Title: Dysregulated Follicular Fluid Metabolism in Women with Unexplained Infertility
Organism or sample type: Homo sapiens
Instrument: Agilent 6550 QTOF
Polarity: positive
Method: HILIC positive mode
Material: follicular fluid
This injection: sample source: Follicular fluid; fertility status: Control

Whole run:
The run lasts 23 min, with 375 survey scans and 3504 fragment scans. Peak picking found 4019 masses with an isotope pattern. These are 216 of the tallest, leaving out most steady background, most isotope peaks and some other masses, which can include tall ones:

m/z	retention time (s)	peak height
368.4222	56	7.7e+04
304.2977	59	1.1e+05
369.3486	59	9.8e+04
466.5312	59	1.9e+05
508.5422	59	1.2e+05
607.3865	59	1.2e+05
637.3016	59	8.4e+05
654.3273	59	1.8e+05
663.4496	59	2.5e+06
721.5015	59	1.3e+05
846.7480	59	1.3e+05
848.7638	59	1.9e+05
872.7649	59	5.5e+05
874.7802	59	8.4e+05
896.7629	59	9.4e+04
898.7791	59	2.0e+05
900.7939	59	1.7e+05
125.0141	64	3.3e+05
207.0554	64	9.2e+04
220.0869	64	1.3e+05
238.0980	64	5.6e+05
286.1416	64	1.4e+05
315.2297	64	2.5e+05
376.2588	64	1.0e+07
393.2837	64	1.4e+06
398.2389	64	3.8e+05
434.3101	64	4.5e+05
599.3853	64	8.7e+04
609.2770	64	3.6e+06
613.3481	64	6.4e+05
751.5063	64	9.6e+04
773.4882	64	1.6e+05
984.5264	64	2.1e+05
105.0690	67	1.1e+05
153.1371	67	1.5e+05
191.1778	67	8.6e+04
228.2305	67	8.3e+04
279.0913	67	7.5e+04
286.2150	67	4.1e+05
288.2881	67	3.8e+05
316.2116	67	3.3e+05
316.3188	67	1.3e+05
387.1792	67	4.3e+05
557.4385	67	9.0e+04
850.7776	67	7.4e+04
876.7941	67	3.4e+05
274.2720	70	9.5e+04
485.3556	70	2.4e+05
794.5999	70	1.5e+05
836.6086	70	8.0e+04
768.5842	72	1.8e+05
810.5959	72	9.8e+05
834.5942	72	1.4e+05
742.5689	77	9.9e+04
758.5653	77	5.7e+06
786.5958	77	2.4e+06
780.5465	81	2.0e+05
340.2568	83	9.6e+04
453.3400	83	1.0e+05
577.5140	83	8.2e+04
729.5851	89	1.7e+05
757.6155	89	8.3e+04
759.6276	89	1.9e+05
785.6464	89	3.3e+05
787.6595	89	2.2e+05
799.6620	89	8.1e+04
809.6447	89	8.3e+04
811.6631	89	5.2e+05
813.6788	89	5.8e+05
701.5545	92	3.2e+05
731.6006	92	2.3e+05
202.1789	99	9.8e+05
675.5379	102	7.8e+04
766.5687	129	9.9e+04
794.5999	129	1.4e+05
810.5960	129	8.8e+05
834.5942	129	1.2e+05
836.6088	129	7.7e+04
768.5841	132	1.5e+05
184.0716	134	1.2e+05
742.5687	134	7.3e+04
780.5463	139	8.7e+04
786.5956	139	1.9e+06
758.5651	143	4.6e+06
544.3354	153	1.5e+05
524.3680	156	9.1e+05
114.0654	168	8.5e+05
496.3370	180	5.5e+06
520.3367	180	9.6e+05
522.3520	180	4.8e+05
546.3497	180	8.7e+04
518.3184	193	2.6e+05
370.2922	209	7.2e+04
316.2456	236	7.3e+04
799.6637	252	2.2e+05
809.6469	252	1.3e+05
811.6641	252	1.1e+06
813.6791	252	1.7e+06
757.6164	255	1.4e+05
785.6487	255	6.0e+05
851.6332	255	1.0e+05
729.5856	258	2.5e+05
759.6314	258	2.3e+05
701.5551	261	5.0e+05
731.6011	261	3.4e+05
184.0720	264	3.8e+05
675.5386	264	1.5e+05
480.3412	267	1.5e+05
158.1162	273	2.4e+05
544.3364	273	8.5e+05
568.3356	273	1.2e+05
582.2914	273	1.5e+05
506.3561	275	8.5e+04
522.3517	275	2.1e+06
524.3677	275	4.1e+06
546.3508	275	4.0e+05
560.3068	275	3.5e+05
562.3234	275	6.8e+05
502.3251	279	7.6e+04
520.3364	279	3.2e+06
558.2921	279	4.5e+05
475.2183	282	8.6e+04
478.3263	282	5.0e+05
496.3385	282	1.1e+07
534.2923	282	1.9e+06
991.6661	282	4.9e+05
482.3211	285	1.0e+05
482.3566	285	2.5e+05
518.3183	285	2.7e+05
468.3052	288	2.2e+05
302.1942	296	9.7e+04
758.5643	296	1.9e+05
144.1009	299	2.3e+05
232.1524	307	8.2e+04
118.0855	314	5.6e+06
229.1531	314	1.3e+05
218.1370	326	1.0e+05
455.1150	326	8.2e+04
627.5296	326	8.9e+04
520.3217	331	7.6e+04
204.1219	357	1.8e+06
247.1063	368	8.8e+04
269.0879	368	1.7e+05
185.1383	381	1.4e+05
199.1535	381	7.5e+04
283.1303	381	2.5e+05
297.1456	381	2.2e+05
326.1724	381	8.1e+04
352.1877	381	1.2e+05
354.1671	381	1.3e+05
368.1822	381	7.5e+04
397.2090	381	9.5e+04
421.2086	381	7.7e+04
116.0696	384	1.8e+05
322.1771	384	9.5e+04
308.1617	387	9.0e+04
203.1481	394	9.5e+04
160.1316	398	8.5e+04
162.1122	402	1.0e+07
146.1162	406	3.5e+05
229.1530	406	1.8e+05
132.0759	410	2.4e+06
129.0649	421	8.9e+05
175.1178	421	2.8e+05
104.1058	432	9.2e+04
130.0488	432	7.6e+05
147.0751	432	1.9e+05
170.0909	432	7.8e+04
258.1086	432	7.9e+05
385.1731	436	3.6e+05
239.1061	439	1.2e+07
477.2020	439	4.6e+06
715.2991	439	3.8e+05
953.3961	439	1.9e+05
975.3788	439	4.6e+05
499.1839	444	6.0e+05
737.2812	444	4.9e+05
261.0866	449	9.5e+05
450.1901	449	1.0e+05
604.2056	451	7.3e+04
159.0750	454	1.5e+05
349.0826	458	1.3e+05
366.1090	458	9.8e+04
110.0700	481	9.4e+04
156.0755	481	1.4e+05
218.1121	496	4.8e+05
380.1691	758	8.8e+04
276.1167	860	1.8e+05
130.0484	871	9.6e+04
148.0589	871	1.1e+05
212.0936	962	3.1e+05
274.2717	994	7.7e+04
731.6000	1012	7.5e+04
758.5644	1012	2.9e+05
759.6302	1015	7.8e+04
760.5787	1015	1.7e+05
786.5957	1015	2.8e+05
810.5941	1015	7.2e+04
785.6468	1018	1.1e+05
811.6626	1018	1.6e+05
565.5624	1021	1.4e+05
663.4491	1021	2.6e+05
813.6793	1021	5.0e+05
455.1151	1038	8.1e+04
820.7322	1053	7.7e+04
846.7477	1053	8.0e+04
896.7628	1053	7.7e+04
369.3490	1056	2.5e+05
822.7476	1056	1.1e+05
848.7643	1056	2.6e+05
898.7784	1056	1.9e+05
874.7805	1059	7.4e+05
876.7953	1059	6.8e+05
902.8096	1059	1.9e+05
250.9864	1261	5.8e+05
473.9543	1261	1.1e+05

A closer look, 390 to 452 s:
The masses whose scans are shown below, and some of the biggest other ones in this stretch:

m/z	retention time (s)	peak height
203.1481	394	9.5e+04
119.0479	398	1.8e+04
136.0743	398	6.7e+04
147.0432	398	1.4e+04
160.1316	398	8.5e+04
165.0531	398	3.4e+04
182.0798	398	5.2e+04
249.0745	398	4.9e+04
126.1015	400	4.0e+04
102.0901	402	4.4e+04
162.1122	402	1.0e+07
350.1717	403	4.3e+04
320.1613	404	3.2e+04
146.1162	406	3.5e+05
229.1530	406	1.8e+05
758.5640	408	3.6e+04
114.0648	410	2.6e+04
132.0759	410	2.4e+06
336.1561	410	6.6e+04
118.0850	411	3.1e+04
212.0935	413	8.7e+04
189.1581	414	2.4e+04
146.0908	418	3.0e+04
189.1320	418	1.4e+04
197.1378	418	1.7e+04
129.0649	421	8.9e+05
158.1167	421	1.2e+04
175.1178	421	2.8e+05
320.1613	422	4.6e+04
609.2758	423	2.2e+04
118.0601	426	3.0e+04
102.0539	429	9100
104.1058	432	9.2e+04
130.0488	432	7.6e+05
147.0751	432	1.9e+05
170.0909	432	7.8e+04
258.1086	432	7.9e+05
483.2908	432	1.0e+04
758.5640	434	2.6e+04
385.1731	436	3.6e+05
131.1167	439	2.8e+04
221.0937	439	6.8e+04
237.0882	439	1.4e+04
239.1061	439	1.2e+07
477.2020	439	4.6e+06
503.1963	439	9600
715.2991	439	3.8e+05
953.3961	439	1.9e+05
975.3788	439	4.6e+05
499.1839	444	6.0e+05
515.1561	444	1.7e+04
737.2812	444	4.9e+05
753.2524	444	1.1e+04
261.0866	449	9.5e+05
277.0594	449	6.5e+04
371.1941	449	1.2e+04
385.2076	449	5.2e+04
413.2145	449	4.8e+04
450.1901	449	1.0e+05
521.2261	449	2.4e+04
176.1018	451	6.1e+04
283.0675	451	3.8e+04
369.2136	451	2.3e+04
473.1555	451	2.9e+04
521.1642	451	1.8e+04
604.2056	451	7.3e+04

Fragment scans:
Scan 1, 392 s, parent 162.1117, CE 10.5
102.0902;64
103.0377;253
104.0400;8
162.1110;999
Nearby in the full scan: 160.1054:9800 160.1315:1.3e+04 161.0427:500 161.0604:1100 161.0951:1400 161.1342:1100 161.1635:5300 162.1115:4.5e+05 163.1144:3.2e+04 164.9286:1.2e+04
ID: Composition C7H16NO3+; not identified further. Likely class: Organonitrogen compounds.
Fragment ions: m/z 102.0902 C5H12NO+ (loss of C2H4O2); m/z 103.0377 C4H7O3+ (loss of C3H9N); m/z 162.1110 C7H16NO3+ precursor

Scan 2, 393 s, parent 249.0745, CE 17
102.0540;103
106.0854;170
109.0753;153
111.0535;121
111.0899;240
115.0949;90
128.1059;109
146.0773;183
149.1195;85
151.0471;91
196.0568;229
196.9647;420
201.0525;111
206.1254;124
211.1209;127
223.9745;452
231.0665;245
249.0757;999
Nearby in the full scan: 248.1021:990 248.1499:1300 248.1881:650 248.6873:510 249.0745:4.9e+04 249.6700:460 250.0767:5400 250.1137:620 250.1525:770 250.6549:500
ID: Small ions: 109.0753 C6H9N2+, 106.0854 C4H12NO2+, 102.0540 C4H8NO2+.

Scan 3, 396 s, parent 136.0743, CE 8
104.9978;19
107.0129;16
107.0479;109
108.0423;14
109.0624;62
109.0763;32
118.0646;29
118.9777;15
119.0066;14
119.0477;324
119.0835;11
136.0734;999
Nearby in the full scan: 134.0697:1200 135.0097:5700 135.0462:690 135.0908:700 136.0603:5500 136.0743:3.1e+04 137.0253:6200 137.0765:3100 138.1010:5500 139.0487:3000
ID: Best ion formula, uncertain: C8H10NO+. A better scan would help confirm this.
Fragment ions: m/z 107.0479 C7H7O+ (loss of CH3N); m/z 118.0646 C8H8N+ (loss of H2O); m/z 119.0477 C8H7O+ (loss of NH3); m/z 136.0734 C8H10NO+ precursor

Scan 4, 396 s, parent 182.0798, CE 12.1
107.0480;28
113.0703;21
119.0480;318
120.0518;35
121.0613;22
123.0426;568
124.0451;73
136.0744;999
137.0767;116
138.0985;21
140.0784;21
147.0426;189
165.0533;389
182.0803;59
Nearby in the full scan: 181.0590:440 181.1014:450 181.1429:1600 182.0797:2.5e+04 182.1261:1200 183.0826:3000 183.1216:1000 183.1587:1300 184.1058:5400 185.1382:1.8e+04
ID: C9H11NO3, seen as [M+H]+. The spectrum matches Tyrosine, NC(Cc1ccc(O)cc1)C(=O)O (MSI level 2).
Fragment ions: m/z 119.0480 C8H7O+ (loss of CH5NO2); m/z 123.0426 C7H7O2+ (loss of C2H5NO); m/z 136.0744 C8H10NO+ (loss of CH2O2); m/z 147.0426 C9H7O2+ (loss of H2O + NH3); m/z 165.0533 C9H9O3+ (loss of NH3); m/z 182.0803 C9H12NO3+ precursor

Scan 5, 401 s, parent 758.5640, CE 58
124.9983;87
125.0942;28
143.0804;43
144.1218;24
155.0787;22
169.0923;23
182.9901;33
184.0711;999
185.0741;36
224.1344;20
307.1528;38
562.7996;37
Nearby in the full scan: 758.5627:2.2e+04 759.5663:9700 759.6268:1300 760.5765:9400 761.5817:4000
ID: Level 3: PC 34:2 | C42H80NO8P | [M+H]+.
Fragment ions: m/z 124.9983 C2H6O4P+; m/z 184.0711 C5H15NO4P+

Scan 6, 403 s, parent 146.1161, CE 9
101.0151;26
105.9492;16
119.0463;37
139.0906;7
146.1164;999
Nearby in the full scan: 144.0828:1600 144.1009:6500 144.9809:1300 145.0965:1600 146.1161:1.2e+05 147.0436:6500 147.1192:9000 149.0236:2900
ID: Best ion formula, uncertain: C7H16NO2+.

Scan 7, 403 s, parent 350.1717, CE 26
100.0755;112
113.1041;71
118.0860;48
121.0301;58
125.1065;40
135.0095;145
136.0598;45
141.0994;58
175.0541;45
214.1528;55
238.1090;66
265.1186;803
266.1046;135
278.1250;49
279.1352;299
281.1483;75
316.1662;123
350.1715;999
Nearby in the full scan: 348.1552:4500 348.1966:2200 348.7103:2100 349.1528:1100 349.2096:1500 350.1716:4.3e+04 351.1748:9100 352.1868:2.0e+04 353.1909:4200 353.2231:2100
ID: Ranked ion formulas (unconfirmed): C14H28N3O5S+, score 0.09.

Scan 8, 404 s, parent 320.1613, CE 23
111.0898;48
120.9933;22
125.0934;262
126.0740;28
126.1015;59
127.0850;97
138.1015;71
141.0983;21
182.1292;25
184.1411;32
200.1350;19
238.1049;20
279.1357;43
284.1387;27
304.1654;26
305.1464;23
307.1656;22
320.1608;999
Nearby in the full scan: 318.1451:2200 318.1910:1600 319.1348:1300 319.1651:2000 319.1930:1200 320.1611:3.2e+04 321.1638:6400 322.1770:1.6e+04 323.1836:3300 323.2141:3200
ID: Small ions: 138.1015 C7H12N3+, 126.1015 C6H12N3+.

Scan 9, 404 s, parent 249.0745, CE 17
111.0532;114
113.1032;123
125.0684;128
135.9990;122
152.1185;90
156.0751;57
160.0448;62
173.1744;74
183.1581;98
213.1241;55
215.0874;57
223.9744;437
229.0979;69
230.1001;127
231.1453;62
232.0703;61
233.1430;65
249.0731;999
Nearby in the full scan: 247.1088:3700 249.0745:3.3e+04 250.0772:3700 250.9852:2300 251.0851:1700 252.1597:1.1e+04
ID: Losses from the precursor: H2S to 215.0874. Small ions: 156.0751 C6H10N3O2+.

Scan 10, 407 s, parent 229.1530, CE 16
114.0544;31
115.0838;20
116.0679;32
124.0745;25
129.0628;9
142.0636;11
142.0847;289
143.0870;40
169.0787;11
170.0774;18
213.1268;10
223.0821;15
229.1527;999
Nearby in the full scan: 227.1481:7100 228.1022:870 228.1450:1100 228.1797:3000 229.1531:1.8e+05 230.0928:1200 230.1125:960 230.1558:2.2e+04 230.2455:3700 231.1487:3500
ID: Tentatively Tmap, CC(C(=O)N1CCCC1C(=O)[O-])[N+](C)(C)C (C11H20N2O3, [M+H]+). A better scan would help confirm this.
Candidates for C11H20N2O3 [M+H]+, with the chance of each: Tmap, CC(C(=O)N1CCCC1C(=O)[O-])[N+](C)(C)C: 67%; something else: 33%
Fragment ions: m/z 114.0544 C5H8NO2+; m/z 124.0745 C7H10NO+; m/z 142.0847 C7H12NO2+ (loss of C4H9NO); m/z 229.1527 C11H21N2O3+ precursor

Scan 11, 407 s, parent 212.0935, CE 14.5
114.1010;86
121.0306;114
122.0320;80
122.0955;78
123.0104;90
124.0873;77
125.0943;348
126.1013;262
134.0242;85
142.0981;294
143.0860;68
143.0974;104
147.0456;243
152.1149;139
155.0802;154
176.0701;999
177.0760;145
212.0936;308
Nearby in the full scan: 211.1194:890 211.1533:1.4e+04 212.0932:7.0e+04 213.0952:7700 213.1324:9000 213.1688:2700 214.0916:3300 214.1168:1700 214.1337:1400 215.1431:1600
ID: Losses from the precursor: C3H9NO2 to 121.0306. Small ions: 126.1013 C6H12N3+, 122.0955 C8H12N+.

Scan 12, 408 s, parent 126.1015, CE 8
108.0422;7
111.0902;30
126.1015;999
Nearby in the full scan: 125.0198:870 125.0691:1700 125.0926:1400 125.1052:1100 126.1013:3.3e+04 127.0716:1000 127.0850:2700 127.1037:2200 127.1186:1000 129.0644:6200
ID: Composition C6H12N3+; not identified further.

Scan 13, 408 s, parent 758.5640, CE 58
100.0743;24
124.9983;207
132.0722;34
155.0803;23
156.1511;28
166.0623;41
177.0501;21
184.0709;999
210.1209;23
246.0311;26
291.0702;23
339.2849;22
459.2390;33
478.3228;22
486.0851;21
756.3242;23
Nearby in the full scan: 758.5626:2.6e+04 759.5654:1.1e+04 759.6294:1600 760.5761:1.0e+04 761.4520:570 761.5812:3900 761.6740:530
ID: PC 34:2, C42H80NO8P, [M+H]+; phosphatidylcholine by its class-specific fragments.
Fragment ions: m/z 124.9983 C2H6O4P+; m/z 184.0709 C5H15NO4P+

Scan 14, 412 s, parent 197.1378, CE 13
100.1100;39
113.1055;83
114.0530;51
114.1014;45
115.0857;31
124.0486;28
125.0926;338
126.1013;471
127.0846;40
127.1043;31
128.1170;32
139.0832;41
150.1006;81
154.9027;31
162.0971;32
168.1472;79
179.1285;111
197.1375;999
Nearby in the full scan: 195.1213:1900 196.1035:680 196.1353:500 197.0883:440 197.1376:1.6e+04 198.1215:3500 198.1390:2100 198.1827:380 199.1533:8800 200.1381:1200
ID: Small ions: 150.1006 C8H12N3+, 128.1170 C6H14N3+, 126.1013 C6H12N3+, 115.0857 C5H11N2O+, 114.1014 C5H12N3+.

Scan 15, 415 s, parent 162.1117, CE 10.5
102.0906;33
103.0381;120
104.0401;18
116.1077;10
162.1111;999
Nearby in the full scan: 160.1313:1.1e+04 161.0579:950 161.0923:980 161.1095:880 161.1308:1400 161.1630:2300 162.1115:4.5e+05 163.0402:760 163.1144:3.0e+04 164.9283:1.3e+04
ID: Composition C7H16NO3+; not identified further.
Fragment ions: m/z 102.0906 C5H12NO+ (loss of C2H4O2); m/z 103.0381 C4H7O3+ (loss of C3H9N); m/z 162.1111 C7H16NO3+ precursor

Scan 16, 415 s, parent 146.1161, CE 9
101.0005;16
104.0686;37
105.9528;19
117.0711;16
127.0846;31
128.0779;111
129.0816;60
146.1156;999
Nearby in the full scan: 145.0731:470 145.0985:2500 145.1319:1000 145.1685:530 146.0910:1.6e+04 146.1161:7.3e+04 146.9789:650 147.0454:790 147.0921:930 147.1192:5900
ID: Best ion formula, uncertain: C7H16NO2+. A better scan would help confirm this.

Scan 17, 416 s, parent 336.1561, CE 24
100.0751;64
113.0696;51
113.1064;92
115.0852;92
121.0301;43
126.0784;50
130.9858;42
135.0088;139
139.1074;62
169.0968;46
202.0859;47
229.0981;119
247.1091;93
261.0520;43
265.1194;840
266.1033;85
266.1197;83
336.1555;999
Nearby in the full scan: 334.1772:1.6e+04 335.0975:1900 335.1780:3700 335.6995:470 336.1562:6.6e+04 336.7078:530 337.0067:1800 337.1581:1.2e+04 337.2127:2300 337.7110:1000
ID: Ranked ion formulas (unconfirmed): C13H26N3O5S+, score 0.17. Small ions: 115.0852 C5H11N2O+, 113.1064 C6H13N2+, 113.0696 C5H9N2O+, 100.0751 C5H10NO+.

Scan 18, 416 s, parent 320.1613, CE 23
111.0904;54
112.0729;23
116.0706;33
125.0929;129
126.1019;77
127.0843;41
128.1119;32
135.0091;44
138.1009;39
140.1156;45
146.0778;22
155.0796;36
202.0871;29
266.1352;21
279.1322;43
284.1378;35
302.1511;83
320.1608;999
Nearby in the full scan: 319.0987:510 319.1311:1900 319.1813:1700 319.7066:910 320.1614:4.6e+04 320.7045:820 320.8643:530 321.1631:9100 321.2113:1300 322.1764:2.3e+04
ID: Losses from the precursor: H2O to 302.1511. Small ions: 138.1009 C7H12N3+, 111.0904 C6H11N2+.

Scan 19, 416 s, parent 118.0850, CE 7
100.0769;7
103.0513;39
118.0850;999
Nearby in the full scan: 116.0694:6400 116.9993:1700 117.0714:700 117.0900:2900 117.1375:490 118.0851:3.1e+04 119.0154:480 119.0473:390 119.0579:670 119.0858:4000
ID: Composition C5H12NO2+; not identified further. A better scan would help confirm this.

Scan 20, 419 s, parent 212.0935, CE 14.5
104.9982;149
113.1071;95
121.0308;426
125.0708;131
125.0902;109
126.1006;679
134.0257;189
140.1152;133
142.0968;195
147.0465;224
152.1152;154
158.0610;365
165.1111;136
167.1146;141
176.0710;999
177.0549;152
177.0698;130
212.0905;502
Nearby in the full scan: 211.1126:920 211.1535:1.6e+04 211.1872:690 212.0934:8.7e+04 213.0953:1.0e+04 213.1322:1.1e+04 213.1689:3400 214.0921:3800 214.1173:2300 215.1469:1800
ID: Losses from the precursor: 3 H2O to 158.0610, C3H9NO2 to 121.0308.

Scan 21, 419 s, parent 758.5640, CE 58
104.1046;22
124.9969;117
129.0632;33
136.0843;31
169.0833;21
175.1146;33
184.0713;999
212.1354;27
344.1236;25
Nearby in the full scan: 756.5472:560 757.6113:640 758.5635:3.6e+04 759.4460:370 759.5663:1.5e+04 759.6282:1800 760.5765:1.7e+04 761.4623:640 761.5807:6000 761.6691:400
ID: phosphatidylcholine; PC 34:2; C42H80NO8P; [M+H]+. Only the total of carbons and double bonds is known.
Fragment ions: m/z 184.0713 C5H15NO4P+

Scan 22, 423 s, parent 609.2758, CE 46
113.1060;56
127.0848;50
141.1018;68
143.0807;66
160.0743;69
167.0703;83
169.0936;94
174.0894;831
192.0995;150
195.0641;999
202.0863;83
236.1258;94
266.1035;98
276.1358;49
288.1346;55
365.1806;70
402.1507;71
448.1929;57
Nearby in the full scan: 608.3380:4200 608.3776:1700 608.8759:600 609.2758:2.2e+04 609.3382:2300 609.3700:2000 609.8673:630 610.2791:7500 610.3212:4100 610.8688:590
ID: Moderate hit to Reserpine, COC(=O)C1C2CC3c4[nH]c5cc(OC)ccc5c4CCN3CC2CC(OC(=O)c2cc(OC)c(OC)c(OC)c2)C1OC; C33H40N2O9 as [M+H]+. The formula is firmer than the structure.
Fragment ions: m/z 160.0743 C10H10NO+; m/z 174.0894 C11H12NO+; m/z 192.0995 C11H14NO2+; m/z 195.0641 C10H11O4+; m/z 236.1258 C13H18NO3+; m/z 276.1358 C19H18NO+; m/z 288.1346 C20H18NO+; m/z 448.1929 C23H30NO8+

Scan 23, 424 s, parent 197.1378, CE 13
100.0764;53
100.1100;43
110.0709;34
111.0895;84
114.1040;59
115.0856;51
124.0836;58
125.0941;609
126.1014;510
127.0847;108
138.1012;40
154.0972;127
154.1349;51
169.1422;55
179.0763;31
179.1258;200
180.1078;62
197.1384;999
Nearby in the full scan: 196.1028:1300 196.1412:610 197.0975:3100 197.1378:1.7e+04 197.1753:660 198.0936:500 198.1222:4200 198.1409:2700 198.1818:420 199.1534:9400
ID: Small ions: 138.1012 C7H12N3+, 126.1014 C6H12N3+, 115.0856 C5H11N2O+.

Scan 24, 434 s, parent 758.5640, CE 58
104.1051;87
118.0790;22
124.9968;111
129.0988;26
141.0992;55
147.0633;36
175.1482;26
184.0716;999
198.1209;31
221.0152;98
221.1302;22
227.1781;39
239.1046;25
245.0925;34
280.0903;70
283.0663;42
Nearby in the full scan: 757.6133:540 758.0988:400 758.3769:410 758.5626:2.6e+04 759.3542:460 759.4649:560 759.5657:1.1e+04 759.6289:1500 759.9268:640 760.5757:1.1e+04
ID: phosphatidylcholine; PC 34:2; C42H80NO8P; [M+H]+.
Fragment ions: m/z 104.1051 C5H14NO+; m/z 184.0716 C5H15NO4P+

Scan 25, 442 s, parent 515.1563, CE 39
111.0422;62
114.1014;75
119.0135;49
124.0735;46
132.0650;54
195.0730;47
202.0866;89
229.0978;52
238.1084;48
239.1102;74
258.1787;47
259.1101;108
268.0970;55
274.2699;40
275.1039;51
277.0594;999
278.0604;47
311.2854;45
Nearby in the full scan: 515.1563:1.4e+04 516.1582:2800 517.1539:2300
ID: Composition C16H36KN4O8S2+; not identified further. Another ion of the same compound would help confirm this.
Fragment ions: m/z 111.0422 C6H7O2+; m/z 114.1014 C5H12N3+; m/z 132.0650 C5H10NO3+; m/z 238.1084 C9H20NO4S+; m/z 239.1102 C9H19O7+; m/z 258.1787 C12H24N3O3+; m/z 259.1101 C11H24KO2S+; m/z 268.0970 C13H18NO3S+; m/z 275.1039 C11H19N2O4S+

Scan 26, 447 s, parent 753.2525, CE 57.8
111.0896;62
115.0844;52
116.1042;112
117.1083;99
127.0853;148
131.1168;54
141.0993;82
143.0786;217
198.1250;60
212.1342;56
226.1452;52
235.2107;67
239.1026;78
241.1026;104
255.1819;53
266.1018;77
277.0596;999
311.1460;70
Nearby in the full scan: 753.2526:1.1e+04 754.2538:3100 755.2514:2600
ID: Small ions: 131.1168 C6H15N2O+, 127.0853 C6H11N2O+.

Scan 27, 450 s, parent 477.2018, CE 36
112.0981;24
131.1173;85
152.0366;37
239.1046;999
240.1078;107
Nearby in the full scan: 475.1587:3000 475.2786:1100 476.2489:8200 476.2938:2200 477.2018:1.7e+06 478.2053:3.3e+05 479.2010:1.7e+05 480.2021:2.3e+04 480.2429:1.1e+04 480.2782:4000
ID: Elutes with scan 25, and together they fit one molecule, C16H36N4O8S2, as [M+K]+ there and [M+H]+ here. That would make the ion C16H37N4O8S2+.
Fragment ions: m/z 131.1173 C6H15N2O+

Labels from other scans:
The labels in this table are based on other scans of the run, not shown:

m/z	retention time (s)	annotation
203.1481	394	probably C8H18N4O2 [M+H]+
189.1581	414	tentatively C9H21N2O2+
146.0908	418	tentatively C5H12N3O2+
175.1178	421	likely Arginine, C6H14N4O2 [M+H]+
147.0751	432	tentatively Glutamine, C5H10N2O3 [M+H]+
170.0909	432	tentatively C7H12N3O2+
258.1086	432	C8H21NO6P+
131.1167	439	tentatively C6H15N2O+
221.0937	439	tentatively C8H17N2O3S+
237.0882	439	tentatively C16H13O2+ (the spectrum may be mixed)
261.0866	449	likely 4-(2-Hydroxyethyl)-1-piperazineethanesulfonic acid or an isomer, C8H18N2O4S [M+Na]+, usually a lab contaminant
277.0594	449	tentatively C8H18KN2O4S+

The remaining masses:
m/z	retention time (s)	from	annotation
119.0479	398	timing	probably an in-source fragment of the molecule that gives 182.0798 (putatively Tyrosine)
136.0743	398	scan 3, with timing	C8H10NO+, probably an in-source fragment of the molecule that gives 182.0798 (putatively Tyrosine)
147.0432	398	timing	probably an in-source fragment of the molecule that gives 182.0798 (putatively Tyrosine)
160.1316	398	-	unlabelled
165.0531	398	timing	probably [M+H-NH3]+ of the molecule that gives 182.0798 (putatively Tyrosine)
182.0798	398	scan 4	putatively Tyrosine, C9H11NO3 [M+H]+
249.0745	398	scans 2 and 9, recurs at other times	unlabelled (perhaps background, or a peak's tail)
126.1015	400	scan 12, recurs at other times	probably C6H12N3+ (perhaps background, or a peak's tail)
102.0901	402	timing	probably an in-source fragment of the molecule that gives 162.1122 (C7H16NO3+)
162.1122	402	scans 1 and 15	C7H16NO3+
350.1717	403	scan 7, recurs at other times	unlabelled (perhaps background, or a peak's tail)
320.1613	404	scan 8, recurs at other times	unlabelled (perhaps background, or a peak's tail)
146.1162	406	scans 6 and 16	tentatively C7H16NO2+
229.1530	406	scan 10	tentatively Tmap, C11H20N2O3 [M+H]+
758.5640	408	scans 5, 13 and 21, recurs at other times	PC 34:2, C42H80NO8P [M+H]+ (perhaps background, or a peak's tail)
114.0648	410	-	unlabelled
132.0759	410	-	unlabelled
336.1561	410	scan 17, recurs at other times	unlabelled (perhaps background, or a peak's tail)
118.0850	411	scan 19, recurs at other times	probably C5H12NO2+ (perhaps background, or a peak's tail)
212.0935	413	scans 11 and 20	unlabelled
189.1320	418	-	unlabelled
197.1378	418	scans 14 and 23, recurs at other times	unlabelled (perhaps background, or a peak's tail)
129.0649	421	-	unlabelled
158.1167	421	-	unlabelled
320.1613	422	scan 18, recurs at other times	unlabelled (perhaps background, or a peak's tail)
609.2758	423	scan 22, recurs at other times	tentatively Reserpine or an isomer, C33H40N2O9 [M+H]+, often an added standard (perhaps background, or a peak's tail)
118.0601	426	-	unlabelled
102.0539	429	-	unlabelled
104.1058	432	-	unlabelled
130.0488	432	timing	probably [M+H-NH3]+ of the molecule that gives 147.0751 (tentatively Glutamine)
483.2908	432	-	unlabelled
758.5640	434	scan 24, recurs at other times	PC 34:2, C42H80NO8P [M+H]+ (perhaps background, or a peak's tail)
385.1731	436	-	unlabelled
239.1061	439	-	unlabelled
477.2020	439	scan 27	C16H37N4O8S2+, which with 953.3961 and 975.3788 fits [M+H]+ of C16H36N4O8S2
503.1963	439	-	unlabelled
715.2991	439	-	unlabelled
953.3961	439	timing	probably [2M+H]+ of the molecule that gives 477.2020 (C16H36N4O8S2)
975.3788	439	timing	probably [2M+Na]+ of the molecule that gives 477.2020 (C16H36N4O8S2)
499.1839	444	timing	probably [2M+Na]+ of the molecule that gives 261.0866 (C8H18N2O4S), usually a lab contaminant
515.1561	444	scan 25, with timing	probably [2M+K]+ of the molecule that gives 261.0866 (C8H18N2O4S), usually a lab contaminant
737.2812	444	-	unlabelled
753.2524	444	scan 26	unlabelled
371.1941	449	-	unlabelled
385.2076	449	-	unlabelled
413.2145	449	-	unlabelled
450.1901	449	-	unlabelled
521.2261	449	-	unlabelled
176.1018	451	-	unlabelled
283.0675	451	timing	probably [M+2Na-H]+ of the molecule that gives 261.0866 (C8H18N2O4S), usually a lab contaminant
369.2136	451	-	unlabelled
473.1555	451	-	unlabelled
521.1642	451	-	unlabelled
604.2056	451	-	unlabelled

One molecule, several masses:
- At 398 s, 5 masses probably come from one molecule, putatively Tyrosine (C9H11NO3): 182.0798 [M+H]+, 165.0531 [M+H-NH3]+, 119.0479 fragment, 136.0743 fragment and 147.0432 fragment.
- At 432 s, 2 masses probably come from one molecule, tentatively Glutamine (C5H10N2O3): 147.0751 [M+H]+ and 130.0488 [M+H-NH3]+.
- At 439 s, 3 masses probably come from one molecule, C16H36N4O8S2: 477.2020 [M+H]+, 953.3961 [2M+H]+ and 975.3788 [2M+Na]+.
- At 449 s, 4 masses probably come from one molecule, likely 4-(2-Hydroxyethyl)-1-piperazineethanesulfonic acid or an isomer (C8H18N2O4S), usually a lab contaminant: 261.0866 [M+Na]+, 283.0675 [M+2Na-H]+, 499.1839 [2M+Na]+ and 515.1561 [2M+K]+.